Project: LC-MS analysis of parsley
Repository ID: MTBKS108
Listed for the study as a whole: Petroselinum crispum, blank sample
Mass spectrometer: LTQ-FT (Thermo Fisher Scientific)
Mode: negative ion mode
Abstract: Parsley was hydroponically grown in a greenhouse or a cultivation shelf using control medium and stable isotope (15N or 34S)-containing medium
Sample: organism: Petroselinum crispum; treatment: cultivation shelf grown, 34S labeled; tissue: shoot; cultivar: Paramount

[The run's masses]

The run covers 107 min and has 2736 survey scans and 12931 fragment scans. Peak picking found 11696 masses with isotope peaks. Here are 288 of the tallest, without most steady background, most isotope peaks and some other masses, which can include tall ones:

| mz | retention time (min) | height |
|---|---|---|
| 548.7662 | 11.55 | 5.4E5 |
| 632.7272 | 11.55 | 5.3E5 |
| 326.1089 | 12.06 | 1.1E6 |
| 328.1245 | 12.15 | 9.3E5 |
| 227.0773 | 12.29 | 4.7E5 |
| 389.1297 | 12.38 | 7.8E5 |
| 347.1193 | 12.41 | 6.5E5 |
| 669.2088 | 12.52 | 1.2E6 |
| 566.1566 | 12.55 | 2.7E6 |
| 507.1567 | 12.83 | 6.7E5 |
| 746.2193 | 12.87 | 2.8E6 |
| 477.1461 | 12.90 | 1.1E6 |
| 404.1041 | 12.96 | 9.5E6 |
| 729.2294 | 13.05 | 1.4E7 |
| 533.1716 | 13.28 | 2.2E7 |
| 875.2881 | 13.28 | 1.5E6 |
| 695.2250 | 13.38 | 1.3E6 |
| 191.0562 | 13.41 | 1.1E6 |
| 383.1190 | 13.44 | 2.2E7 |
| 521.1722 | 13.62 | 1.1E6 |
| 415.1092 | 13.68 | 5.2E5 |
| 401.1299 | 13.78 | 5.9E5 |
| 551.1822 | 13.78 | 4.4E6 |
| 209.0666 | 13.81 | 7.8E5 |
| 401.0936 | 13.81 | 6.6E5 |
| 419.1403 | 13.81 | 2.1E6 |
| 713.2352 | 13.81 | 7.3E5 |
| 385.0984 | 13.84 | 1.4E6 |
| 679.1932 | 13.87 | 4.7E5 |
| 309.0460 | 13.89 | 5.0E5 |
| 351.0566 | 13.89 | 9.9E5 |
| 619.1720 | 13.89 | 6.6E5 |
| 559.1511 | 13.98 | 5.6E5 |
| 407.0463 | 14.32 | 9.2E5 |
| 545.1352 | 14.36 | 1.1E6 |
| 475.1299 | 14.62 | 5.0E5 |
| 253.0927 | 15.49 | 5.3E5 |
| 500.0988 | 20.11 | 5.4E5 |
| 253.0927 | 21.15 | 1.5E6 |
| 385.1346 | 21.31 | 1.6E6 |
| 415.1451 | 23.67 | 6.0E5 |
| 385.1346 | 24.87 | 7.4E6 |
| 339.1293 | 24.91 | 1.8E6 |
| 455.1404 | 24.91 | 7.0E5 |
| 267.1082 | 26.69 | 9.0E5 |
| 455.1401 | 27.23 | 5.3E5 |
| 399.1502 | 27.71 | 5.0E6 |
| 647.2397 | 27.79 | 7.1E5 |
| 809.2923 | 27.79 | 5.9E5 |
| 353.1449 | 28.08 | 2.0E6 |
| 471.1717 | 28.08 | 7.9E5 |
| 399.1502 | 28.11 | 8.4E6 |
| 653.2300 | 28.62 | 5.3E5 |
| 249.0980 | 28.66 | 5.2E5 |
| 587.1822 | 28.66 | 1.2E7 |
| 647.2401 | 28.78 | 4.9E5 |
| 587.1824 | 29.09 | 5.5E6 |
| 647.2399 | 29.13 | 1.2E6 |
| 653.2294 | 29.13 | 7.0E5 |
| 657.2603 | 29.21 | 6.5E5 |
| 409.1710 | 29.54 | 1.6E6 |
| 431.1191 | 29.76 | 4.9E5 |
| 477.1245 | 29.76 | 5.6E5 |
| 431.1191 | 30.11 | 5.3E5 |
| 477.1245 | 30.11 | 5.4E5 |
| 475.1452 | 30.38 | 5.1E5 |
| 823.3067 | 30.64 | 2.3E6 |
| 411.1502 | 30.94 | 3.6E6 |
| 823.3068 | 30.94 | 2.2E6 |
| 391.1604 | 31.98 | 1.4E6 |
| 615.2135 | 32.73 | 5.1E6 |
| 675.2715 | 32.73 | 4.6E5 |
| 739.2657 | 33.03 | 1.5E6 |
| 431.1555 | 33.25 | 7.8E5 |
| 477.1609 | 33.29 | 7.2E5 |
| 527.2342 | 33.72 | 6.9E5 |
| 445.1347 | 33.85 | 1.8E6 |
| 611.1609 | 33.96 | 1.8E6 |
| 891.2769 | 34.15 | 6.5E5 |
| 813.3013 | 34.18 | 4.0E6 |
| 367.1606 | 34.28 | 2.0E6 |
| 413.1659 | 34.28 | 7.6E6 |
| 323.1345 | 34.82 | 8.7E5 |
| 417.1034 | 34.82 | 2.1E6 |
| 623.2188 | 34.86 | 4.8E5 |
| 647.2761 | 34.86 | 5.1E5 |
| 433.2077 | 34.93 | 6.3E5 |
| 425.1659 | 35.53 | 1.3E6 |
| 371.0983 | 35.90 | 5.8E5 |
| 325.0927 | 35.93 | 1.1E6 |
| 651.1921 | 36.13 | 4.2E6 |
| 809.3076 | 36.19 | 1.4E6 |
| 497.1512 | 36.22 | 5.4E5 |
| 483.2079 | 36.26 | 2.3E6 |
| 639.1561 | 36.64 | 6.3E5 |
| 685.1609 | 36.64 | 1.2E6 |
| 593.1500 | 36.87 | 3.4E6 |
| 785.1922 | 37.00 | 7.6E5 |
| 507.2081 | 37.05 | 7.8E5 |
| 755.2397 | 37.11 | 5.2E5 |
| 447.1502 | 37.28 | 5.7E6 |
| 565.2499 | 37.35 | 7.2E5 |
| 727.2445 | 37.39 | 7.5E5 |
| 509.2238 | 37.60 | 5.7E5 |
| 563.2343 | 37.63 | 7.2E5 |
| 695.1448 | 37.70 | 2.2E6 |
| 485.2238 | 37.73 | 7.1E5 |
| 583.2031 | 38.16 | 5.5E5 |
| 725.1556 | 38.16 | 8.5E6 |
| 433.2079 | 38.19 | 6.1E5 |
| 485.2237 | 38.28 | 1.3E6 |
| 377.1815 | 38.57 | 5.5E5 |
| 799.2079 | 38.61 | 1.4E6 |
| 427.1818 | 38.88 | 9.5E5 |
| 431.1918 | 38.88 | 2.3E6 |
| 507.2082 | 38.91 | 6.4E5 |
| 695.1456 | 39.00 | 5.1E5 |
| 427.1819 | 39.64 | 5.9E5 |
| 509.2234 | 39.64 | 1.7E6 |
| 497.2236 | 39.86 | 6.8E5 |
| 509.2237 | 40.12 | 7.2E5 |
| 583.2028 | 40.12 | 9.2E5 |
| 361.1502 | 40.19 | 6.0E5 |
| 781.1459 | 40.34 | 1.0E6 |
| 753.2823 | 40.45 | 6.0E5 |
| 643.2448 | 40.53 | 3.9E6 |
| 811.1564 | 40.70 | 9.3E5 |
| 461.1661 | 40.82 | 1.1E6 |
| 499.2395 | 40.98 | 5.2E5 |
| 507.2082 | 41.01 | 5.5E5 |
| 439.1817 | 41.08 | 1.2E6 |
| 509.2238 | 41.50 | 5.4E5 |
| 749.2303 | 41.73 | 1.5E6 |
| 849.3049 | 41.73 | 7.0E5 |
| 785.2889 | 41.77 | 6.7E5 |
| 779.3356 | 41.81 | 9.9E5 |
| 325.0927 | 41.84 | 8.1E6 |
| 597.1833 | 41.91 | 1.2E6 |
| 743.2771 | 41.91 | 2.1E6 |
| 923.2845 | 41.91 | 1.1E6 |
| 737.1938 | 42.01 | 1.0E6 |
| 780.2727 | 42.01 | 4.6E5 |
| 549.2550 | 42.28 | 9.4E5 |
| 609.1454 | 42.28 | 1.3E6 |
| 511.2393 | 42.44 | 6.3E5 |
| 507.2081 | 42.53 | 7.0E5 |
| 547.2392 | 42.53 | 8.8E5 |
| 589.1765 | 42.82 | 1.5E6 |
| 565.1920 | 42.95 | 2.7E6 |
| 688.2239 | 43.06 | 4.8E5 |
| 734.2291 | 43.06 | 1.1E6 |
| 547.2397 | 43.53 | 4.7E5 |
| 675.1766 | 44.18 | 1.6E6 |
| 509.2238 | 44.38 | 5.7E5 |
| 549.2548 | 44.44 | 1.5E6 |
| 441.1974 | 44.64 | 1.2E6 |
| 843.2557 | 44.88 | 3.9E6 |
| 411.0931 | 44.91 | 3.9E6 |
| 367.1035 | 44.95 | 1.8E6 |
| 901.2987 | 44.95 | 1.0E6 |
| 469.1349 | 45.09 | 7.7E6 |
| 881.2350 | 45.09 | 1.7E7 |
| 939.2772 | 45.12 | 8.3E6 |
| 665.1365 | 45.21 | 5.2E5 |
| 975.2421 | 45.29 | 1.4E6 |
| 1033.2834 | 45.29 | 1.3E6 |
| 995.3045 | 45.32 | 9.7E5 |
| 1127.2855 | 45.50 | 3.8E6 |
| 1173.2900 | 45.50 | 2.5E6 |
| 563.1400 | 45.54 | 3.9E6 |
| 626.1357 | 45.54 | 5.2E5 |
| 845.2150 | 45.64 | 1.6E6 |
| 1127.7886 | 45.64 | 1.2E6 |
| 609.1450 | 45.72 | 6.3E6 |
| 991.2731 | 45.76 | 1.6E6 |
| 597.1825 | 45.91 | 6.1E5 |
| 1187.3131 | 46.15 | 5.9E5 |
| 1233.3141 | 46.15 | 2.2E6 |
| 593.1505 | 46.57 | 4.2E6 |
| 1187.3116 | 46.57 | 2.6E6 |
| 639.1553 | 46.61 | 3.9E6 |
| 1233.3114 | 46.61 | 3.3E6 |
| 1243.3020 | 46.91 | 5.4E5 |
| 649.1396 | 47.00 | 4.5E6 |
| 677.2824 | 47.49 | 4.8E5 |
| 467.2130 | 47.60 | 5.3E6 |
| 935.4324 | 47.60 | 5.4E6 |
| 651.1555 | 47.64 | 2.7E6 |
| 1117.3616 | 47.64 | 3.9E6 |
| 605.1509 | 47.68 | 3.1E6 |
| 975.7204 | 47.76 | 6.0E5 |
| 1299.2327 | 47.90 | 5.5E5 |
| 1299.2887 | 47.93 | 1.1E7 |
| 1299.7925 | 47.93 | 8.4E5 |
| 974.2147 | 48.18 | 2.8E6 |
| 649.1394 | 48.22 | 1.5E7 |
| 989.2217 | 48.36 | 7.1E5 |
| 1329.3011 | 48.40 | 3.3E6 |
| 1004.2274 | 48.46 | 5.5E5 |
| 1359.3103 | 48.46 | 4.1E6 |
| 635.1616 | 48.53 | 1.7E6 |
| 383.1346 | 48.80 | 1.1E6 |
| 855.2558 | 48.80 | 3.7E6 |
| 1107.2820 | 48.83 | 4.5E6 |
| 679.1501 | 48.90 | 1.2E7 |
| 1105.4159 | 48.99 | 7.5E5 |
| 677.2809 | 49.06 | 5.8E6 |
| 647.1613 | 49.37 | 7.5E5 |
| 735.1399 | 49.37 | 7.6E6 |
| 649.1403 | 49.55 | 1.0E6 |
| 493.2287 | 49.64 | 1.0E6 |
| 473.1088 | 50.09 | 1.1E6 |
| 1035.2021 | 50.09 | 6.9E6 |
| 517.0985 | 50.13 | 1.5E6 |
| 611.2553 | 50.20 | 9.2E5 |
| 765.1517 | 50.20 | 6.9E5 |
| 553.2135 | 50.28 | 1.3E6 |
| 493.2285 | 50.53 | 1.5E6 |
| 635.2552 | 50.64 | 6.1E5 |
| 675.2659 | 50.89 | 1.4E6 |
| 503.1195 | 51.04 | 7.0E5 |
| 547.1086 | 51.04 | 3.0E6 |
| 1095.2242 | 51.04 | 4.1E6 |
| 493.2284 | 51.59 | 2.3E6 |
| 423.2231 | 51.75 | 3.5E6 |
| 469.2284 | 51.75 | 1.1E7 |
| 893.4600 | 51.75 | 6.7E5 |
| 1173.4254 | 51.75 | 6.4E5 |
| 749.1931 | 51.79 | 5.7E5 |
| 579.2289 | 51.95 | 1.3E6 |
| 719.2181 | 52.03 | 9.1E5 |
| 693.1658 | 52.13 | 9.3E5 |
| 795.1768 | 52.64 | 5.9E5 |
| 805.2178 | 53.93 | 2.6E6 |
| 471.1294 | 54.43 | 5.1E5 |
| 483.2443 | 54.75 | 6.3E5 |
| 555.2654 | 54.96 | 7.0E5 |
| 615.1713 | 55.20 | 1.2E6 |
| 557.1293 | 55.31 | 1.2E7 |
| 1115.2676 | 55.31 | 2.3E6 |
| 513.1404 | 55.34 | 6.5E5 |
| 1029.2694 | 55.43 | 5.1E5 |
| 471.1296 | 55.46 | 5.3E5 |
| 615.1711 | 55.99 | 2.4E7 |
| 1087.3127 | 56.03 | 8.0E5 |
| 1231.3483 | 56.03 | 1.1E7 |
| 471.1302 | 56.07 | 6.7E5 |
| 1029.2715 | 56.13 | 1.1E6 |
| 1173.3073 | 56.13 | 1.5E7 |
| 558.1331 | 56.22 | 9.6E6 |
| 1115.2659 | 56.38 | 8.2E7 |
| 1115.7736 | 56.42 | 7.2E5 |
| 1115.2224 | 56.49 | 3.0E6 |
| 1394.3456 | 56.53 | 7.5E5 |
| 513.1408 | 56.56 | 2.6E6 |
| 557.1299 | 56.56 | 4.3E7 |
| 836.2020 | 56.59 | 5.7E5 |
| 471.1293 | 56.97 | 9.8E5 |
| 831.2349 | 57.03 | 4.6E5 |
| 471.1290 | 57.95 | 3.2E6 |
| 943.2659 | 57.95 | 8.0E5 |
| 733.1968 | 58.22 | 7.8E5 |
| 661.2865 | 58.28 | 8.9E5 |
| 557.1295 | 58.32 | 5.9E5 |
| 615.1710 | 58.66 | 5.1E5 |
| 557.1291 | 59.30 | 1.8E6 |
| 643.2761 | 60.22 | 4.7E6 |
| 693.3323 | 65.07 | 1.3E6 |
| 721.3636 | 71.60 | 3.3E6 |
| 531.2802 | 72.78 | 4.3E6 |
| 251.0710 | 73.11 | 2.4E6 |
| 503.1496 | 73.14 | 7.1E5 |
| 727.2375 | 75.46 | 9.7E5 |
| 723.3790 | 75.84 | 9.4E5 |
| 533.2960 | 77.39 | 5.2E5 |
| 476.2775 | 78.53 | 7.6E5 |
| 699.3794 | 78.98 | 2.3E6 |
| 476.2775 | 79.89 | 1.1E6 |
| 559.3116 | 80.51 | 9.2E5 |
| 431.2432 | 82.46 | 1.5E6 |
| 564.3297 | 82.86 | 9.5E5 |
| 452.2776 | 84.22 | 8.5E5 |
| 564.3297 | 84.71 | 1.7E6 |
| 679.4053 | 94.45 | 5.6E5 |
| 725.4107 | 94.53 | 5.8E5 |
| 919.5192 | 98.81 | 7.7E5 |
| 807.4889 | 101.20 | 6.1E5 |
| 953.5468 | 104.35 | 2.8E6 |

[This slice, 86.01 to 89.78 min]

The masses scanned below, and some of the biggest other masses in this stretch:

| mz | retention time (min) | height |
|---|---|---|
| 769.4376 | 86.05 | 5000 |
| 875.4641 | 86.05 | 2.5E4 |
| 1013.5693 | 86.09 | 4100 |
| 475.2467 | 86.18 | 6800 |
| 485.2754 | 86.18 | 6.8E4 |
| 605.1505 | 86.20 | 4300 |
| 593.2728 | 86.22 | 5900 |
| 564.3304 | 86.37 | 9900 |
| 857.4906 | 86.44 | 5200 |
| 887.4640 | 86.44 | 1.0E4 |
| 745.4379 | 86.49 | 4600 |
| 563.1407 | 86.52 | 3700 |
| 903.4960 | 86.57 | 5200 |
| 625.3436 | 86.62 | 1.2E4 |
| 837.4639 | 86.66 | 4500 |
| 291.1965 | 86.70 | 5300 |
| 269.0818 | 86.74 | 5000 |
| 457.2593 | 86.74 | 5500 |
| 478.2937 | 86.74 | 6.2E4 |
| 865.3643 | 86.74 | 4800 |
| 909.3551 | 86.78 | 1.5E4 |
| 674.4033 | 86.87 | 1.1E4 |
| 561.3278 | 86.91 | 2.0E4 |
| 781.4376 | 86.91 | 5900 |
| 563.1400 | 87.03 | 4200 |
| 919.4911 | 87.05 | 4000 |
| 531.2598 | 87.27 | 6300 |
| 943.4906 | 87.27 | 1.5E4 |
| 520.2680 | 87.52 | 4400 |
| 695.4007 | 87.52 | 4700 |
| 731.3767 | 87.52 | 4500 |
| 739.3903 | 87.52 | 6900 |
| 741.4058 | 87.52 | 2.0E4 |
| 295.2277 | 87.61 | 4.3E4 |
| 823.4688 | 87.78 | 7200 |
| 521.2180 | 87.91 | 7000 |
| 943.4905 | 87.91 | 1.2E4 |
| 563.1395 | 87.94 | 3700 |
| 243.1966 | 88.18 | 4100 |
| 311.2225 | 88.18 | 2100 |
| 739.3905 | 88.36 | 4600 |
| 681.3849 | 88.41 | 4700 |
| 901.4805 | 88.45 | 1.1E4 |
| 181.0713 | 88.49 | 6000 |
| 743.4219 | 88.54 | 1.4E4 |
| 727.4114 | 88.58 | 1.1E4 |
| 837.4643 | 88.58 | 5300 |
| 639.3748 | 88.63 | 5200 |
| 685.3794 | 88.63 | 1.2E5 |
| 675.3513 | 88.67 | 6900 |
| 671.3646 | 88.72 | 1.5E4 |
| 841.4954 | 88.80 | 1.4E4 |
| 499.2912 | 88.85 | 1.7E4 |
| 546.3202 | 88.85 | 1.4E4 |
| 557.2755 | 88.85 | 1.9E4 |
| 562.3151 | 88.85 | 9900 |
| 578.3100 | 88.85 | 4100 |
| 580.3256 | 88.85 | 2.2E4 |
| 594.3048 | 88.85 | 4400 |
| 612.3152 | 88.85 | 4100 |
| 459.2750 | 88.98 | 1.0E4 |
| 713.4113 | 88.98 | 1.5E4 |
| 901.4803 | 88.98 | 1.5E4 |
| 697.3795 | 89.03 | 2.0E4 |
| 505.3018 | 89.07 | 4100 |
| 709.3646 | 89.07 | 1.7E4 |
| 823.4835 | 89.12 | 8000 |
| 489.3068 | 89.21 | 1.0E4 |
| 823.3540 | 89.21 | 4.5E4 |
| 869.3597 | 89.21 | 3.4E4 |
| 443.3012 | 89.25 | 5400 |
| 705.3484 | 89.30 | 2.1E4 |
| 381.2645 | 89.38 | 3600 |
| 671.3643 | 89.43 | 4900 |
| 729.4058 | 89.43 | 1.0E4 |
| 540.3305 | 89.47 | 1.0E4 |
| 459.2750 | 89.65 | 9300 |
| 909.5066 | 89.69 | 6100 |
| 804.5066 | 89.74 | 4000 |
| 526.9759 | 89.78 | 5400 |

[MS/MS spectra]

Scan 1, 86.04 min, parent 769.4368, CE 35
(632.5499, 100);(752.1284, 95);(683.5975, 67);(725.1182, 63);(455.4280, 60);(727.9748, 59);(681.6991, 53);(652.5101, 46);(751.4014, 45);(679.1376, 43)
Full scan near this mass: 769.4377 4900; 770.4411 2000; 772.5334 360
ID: Best ion formula, uncertain: C40H65O14-. Much of the strong signal is not assigned to this ion.

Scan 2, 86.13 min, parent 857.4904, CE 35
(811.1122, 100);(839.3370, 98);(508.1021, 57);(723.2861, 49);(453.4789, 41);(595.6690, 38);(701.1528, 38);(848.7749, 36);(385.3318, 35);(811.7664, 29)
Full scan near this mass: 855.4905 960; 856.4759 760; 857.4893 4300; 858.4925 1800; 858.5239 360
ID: Best ion formula, uncertain: C44H73O16-. Much of the strong signal is not assigned to this ion.

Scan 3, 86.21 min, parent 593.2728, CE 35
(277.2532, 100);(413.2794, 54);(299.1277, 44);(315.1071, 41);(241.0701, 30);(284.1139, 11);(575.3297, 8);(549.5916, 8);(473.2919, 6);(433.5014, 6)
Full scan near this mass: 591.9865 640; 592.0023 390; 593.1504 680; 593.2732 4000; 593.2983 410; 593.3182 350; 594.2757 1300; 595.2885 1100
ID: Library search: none. No formula scored well.

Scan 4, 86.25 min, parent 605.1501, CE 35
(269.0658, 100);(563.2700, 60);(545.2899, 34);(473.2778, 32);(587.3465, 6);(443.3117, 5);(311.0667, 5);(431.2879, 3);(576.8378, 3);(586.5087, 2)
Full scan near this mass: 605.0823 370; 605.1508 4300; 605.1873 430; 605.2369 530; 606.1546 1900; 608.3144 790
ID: Best ion formula, uncertain: C28H29O15-. Much of the strong signal is not assigned to this ion.

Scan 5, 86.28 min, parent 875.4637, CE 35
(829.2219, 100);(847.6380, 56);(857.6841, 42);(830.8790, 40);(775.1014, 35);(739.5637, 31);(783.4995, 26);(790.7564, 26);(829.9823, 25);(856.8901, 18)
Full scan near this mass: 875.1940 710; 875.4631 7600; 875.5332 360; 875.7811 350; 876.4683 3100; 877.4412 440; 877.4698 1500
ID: Best ion formula, uncertain: C43H71O18-. Much of the strong signal is not assigned to this ion.

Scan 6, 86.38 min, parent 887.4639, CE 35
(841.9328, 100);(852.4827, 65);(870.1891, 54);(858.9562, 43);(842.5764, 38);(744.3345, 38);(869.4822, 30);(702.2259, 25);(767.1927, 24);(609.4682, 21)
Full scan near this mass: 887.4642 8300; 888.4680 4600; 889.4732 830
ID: Best ion formula, uncertain: C44H71O18-. Much of the strong signal is not assigned to this ion.

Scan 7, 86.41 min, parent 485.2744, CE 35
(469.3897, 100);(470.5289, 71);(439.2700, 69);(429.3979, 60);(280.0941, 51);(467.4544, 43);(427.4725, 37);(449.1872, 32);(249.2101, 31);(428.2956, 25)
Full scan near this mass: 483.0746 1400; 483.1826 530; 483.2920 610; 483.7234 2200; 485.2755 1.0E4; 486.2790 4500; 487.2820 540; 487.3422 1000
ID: Best ion formula, uncertain: C25H41O9-. Much of the strong signal is not assigned to this ion.

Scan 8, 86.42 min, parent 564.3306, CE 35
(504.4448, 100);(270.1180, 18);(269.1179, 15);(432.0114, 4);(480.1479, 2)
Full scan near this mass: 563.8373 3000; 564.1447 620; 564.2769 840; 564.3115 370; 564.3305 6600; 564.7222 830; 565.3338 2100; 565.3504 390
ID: Best ion formula, uncertain: C27H51NO9P-. Much of the strong signal is not assigned to this ion.

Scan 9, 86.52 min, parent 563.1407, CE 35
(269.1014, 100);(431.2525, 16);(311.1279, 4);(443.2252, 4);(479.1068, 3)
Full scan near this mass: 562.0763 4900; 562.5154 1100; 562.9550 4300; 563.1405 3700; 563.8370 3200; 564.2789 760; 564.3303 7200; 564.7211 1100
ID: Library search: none. Ranked ion formulas (unconfirmed): C34H22F3N2OS-, score 0.30. The spectrum may be mixed.

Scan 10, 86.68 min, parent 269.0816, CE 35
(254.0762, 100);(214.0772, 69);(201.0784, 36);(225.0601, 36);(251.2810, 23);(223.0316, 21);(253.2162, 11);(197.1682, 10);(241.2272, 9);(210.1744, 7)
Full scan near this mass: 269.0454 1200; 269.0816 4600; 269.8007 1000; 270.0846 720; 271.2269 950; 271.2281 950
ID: Best ion formula, uncertain: C16H13O4-. Much of the strong signal is not assigned to this ion.

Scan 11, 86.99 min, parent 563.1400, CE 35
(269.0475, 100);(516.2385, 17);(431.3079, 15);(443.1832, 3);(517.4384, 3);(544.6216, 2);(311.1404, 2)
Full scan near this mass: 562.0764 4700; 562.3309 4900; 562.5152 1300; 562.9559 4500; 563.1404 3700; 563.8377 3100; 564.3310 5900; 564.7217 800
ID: Best ion formula, uncertain: C26H27O14-. The spectrum may be mixed.

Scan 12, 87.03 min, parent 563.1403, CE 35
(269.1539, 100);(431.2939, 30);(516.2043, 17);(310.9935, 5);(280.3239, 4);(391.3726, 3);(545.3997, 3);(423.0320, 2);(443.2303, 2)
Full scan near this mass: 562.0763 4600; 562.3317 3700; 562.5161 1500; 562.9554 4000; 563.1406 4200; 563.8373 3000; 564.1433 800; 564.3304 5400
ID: Best ion formula, uncertain: C26H27O14-. A better scan would help confirm this. The spectrum may be mixed.
Structure candidates for C26H28O14 [M-H]-, most likely first: 0.14 Apiin, O=c1cc(-c2ccc(O)cc2)oc2cc(OC3OC(CO)C(O)C(O)C3OC3OCC(O)(CO)C3O)cc(O)c12; 0.03 O=c1cc(-c2ccc(O)cc2)oc2cc(OC3OC(CO)C(OC4OCC(O)(CO)C4O)C(O)C3O)cc(O)c12; 0.03 O=c1cc(OC2OC(CO)C(O)C(O)C2OC2OCC(O)(CO)C2O)cc2oc(-c3ccc(O)cc3)cc(O)c1-2; 0.03 O=c1cc(-c2ccc(OC3OC(CO)C(OC4OC(CO)C(O)C4O)C(O)C3O)cc2)oc2cc(O)cc(O)c12; 0.77 not listed
Peak formulas, by exact mass: 269.1539: C18H21O2-

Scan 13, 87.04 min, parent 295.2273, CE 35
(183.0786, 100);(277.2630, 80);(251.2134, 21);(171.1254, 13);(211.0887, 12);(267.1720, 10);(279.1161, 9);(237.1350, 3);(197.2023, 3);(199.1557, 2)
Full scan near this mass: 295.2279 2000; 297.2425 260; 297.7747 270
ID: Best ion formula, uncertain: C18H31O3-. A better scan would help confirm this. Much of the strong signal is not assigned to this ion.

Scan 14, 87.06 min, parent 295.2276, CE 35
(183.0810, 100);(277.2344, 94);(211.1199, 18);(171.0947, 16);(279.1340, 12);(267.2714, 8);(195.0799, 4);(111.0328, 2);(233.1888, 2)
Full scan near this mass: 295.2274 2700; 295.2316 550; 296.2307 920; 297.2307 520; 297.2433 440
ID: Best ion formula, uncertain: C18H31O3-. Much of the strong signal is not assigned to this ion.

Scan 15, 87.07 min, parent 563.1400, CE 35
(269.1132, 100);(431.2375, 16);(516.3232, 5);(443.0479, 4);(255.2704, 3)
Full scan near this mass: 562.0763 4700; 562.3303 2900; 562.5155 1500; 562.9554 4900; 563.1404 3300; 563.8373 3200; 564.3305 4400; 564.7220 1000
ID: Best ion formula, uncertain: C26H27O14-. A better scan would help confirm this. Much of the strong signal is not assigned to this ion. The spectrum may be mixed.

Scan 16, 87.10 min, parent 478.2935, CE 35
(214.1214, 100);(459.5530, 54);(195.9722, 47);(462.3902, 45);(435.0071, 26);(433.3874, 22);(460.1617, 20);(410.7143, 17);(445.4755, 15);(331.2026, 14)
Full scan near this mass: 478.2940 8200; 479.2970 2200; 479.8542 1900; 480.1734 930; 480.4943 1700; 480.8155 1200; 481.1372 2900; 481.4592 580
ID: Tentatively the lipid LPE 18:1 (C23H46NO7P, [M-H]-). Much of the strong signal is not assigned to this ion.

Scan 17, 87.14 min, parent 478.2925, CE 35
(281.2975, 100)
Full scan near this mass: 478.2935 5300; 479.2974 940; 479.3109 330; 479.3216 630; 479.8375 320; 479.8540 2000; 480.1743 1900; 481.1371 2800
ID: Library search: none. Ranked ion formulas (unconfirmed): C25H40N3O6-, score 0.26.

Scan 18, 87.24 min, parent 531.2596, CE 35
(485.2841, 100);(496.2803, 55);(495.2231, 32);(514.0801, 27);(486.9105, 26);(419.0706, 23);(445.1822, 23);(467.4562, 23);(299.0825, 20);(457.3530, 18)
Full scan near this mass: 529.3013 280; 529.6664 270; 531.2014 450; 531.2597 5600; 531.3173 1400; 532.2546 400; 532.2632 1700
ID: Best ion formula, uncertain: C29H39O9-. Much of the strong signal is not assigned to this ion.

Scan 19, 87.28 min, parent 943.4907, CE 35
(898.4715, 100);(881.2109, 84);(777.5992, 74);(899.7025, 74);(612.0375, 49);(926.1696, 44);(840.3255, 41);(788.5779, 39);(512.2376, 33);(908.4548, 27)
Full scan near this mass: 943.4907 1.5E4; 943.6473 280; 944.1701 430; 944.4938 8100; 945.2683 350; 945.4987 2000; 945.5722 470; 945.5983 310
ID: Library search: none. No formula scored well. Precursor loses H2O + NH3 to 908.4548, CH3NO to 898.4715.

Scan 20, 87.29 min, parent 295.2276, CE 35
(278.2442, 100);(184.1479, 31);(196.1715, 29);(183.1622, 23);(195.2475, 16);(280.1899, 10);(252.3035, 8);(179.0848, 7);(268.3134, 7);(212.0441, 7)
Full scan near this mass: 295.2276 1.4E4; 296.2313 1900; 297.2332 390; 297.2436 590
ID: Best ion formula, uncertain: C18H31O3-. Much of the strong signal is not assigned to this ion.

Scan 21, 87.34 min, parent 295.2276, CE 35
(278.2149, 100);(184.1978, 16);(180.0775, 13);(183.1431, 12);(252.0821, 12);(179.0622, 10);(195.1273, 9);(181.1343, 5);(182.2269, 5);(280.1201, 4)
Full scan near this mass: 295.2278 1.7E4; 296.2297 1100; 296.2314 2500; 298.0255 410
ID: Best ion formula, uncertain: C18H31O3-. Much of the strong signal is not assigned to this ion.

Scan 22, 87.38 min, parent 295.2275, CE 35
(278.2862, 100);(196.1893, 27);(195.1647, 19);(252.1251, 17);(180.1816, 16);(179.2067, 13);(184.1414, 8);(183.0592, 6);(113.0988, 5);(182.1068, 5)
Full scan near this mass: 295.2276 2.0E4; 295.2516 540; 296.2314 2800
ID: Best ion formula, uncertain: C18H31O3-. Much of the strong signal is not assigned to this ion.

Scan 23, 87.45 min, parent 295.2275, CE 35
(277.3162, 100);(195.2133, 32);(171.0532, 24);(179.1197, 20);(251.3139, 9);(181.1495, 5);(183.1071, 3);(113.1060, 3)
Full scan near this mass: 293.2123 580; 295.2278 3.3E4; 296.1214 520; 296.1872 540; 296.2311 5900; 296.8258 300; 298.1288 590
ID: Best ion formula, uncertain: C18H31O3-. Much of the strong signal is not assigned to this ion.

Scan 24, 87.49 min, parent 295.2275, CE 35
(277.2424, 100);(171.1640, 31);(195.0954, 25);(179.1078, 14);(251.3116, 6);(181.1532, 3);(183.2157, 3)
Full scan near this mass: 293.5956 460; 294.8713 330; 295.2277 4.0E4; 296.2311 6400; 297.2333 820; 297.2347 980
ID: Best ion formula, uncertain: C18H31O3-. Much of the strong signal is not assigned to this ion.

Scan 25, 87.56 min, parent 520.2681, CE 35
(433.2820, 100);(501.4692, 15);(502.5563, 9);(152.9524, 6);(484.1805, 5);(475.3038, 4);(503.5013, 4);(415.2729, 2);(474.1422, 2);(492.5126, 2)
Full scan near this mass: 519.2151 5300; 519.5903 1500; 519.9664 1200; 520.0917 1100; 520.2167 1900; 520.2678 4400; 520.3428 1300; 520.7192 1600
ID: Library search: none. Ranked ion formulas (unconfirmed): C24H43NO9P-, score 0.39. The spectrum may be mixed.

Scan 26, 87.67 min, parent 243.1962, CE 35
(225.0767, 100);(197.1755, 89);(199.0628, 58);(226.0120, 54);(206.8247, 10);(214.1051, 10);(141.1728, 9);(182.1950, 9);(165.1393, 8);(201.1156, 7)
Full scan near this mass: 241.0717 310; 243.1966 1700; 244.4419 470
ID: Best ion formula, uncertain: C14H27O3-. Much of the strong signal is not assigned to this ion.

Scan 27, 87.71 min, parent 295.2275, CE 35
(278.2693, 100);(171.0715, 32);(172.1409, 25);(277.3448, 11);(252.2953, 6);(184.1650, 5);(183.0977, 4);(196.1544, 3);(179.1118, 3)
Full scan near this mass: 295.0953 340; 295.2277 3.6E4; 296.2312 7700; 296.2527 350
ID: Best ion formula, uncertain: C18H31O3-. A better scan would help confirm this. Much of the strong signal is not assigned to this ion.

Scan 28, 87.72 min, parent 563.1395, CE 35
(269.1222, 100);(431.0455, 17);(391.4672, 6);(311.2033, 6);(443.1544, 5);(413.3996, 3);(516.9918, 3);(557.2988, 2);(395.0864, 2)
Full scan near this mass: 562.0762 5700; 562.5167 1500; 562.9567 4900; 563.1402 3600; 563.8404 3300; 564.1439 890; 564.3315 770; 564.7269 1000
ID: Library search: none. Ranked ion formulas (unconfirmed): C18H33N2O14P2-, score 0.09. The spectrum may be mixed.

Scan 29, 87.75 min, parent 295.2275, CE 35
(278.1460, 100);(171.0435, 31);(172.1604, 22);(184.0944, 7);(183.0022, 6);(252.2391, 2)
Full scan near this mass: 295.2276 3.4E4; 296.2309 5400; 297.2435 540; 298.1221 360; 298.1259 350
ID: Best ion formula, uncertain: C18H31O3-. Much of the strong signal is not assigned to this ion.

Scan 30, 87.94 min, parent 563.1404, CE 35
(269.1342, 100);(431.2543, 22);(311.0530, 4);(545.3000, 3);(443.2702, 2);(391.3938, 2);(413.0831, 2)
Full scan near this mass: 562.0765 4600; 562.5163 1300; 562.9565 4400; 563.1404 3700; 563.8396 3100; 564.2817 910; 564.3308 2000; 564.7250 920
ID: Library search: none. Ranked ion formulas (unconfirmed): C34H22F3N2OS-, score 0.15. The spectrum may be mixed.

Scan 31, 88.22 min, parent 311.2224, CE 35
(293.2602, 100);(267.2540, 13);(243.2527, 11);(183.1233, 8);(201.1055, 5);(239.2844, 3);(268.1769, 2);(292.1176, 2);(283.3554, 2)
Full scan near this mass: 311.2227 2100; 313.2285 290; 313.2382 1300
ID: Best ion formula, uncertain: C18H31O4-. Much of the strong signal is not assigned to this ion.

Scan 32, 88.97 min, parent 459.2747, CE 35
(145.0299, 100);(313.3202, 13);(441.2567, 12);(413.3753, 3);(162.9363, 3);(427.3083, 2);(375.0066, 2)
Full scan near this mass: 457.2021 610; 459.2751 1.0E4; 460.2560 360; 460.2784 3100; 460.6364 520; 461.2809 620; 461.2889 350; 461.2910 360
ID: Best ion formula, uncertain: C27H39O6-.
Peak formulas, by exact mass: 145.0299: C9H5O2-

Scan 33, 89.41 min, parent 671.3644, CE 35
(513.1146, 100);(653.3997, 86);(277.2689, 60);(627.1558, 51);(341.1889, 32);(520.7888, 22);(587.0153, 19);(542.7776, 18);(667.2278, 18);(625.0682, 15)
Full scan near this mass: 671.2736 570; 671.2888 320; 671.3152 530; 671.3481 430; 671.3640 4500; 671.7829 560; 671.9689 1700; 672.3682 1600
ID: Best ion formula, uncertain: C34H55O13-. Much of the strong signal is not assigned to this ion.

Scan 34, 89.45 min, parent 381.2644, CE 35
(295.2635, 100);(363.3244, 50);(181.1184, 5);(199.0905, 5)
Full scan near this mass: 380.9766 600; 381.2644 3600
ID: Ion formula C22H37O5-; adduct and structure open.
Structure candidates, most likely first: 0.11 misoprostol, CCCCC(C)(O)CC=CC1C(O)CC(=O)C1CCCCCCC(=O)OC as [M-H]-; 0.03 Pregnanetriol, CC(O)C1(O)CCC2C3CCC4CC(O)CCC4(C)C3CCC21C as [M+HCOO]-; 0.86 not listed
Peak formulas, by exact mass: 295.2635: C19H35O2- (loss of C3H2O3)

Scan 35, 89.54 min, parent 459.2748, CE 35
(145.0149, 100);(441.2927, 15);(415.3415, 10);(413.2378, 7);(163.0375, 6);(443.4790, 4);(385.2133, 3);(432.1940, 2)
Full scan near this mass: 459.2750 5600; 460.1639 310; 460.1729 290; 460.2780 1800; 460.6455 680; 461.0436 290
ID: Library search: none. Ranked ion formulas (unconfirmed): C27H39O6-, score 0.23.

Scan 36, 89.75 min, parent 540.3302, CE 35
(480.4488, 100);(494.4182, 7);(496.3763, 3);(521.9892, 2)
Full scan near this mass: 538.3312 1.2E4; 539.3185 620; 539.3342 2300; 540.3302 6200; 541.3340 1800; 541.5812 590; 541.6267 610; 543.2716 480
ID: Best ion formula, uncertain: C25H51NO9P-. Much of the strong signal is not assigned to this ion.

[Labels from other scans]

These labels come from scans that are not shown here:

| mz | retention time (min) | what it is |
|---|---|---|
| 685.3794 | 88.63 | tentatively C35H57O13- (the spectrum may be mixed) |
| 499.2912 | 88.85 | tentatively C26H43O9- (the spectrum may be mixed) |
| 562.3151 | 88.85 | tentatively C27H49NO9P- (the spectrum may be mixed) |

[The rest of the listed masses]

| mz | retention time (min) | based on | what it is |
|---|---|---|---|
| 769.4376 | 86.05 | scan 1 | tentatively C40H65O14- (the spectrum may be mixed) |
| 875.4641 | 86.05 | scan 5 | tentatively C43H71O18- (the spectrum may be mixed) |
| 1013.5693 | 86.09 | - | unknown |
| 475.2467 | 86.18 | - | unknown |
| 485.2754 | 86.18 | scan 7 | tentatively C25H41O9- (the spectrum may be mixed) |
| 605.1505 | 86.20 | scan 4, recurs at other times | tentatively C28H29O15- (the spectrum may be mixed) (perhaps background, or a peak's tail) |
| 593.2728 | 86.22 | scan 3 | unknown |
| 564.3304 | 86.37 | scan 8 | tentatively C27H51NO9P- (the spectrum may be mixed) |
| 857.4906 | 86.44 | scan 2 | tentatively C44H73O16- (the spectrum may be mixed) |
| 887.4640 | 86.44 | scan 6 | tentatively C44H71O18- (the spectrum may be mixed) |
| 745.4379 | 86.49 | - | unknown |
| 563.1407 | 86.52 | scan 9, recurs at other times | unknown (perhaps background, or a peak's tail) |
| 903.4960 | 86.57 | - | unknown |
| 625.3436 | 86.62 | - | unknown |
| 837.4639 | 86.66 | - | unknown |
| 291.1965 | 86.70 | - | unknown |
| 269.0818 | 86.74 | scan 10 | tentatively C16H13O4- (the spectrum may be mixed) |
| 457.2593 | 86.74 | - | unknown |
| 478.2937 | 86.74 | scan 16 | tentatively LPE 18:1, C23H46NO7P [M-H]- (the spectrum may be mixed) |
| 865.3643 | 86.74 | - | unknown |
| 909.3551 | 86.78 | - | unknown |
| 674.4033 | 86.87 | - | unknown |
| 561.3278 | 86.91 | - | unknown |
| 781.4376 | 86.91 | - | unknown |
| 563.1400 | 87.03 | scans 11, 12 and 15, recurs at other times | tentatively C26H27O14- (the spectrum may be mixed) (perhaps background, or a peak's tail) |
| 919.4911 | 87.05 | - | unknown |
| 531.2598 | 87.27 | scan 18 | tentatively C29H39O9- (the spectrum may be mixed) |
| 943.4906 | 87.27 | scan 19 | unknown |
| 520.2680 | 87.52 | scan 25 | unknown |
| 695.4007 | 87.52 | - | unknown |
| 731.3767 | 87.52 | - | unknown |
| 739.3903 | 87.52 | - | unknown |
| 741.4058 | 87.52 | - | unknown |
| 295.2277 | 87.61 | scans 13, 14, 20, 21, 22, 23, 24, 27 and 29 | tentatively C18H31O3- (the spectrum may be mixed) |
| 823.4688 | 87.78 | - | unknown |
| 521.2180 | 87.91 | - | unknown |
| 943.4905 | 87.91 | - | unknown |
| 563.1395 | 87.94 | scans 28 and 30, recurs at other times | unknown (perhaps background, or a peak's tail) |
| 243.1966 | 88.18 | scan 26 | tentatively C14H27O3- (the spectrum may be mixed) |
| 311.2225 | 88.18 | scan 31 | tentatively C18H31O4- (the spectrum may be mixed) |
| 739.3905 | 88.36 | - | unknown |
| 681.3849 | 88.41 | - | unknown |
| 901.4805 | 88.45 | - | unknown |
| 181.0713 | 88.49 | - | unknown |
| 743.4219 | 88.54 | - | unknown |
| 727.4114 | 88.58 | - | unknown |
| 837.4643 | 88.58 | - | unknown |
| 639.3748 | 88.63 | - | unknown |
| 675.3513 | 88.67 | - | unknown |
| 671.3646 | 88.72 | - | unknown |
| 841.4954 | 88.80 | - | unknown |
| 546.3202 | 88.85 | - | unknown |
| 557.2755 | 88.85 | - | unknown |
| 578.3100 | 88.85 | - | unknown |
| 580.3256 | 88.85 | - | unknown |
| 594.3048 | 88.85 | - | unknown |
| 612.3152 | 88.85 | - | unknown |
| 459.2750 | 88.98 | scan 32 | tentatively C27H39O6- |
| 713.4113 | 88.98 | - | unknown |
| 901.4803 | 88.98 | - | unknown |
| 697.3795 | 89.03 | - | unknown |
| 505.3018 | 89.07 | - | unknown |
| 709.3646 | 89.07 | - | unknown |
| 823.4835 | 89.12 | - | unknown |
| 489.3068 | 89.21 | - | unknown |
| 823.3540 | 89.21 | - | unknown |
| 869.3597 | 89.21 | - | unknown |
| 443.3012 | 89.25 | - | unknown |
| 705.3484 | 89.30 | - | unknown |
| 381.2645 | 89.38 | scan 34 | C22H37O5- |
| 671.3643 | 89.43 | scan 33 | tentatively C34H55O13- (the spectrum may be mixed) |
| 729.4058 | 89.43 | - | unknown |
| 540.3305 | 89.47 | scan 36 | tentatively C25H51NO9P- (the spectrum may be mixed) |
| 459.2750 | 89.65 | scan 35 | unknown |
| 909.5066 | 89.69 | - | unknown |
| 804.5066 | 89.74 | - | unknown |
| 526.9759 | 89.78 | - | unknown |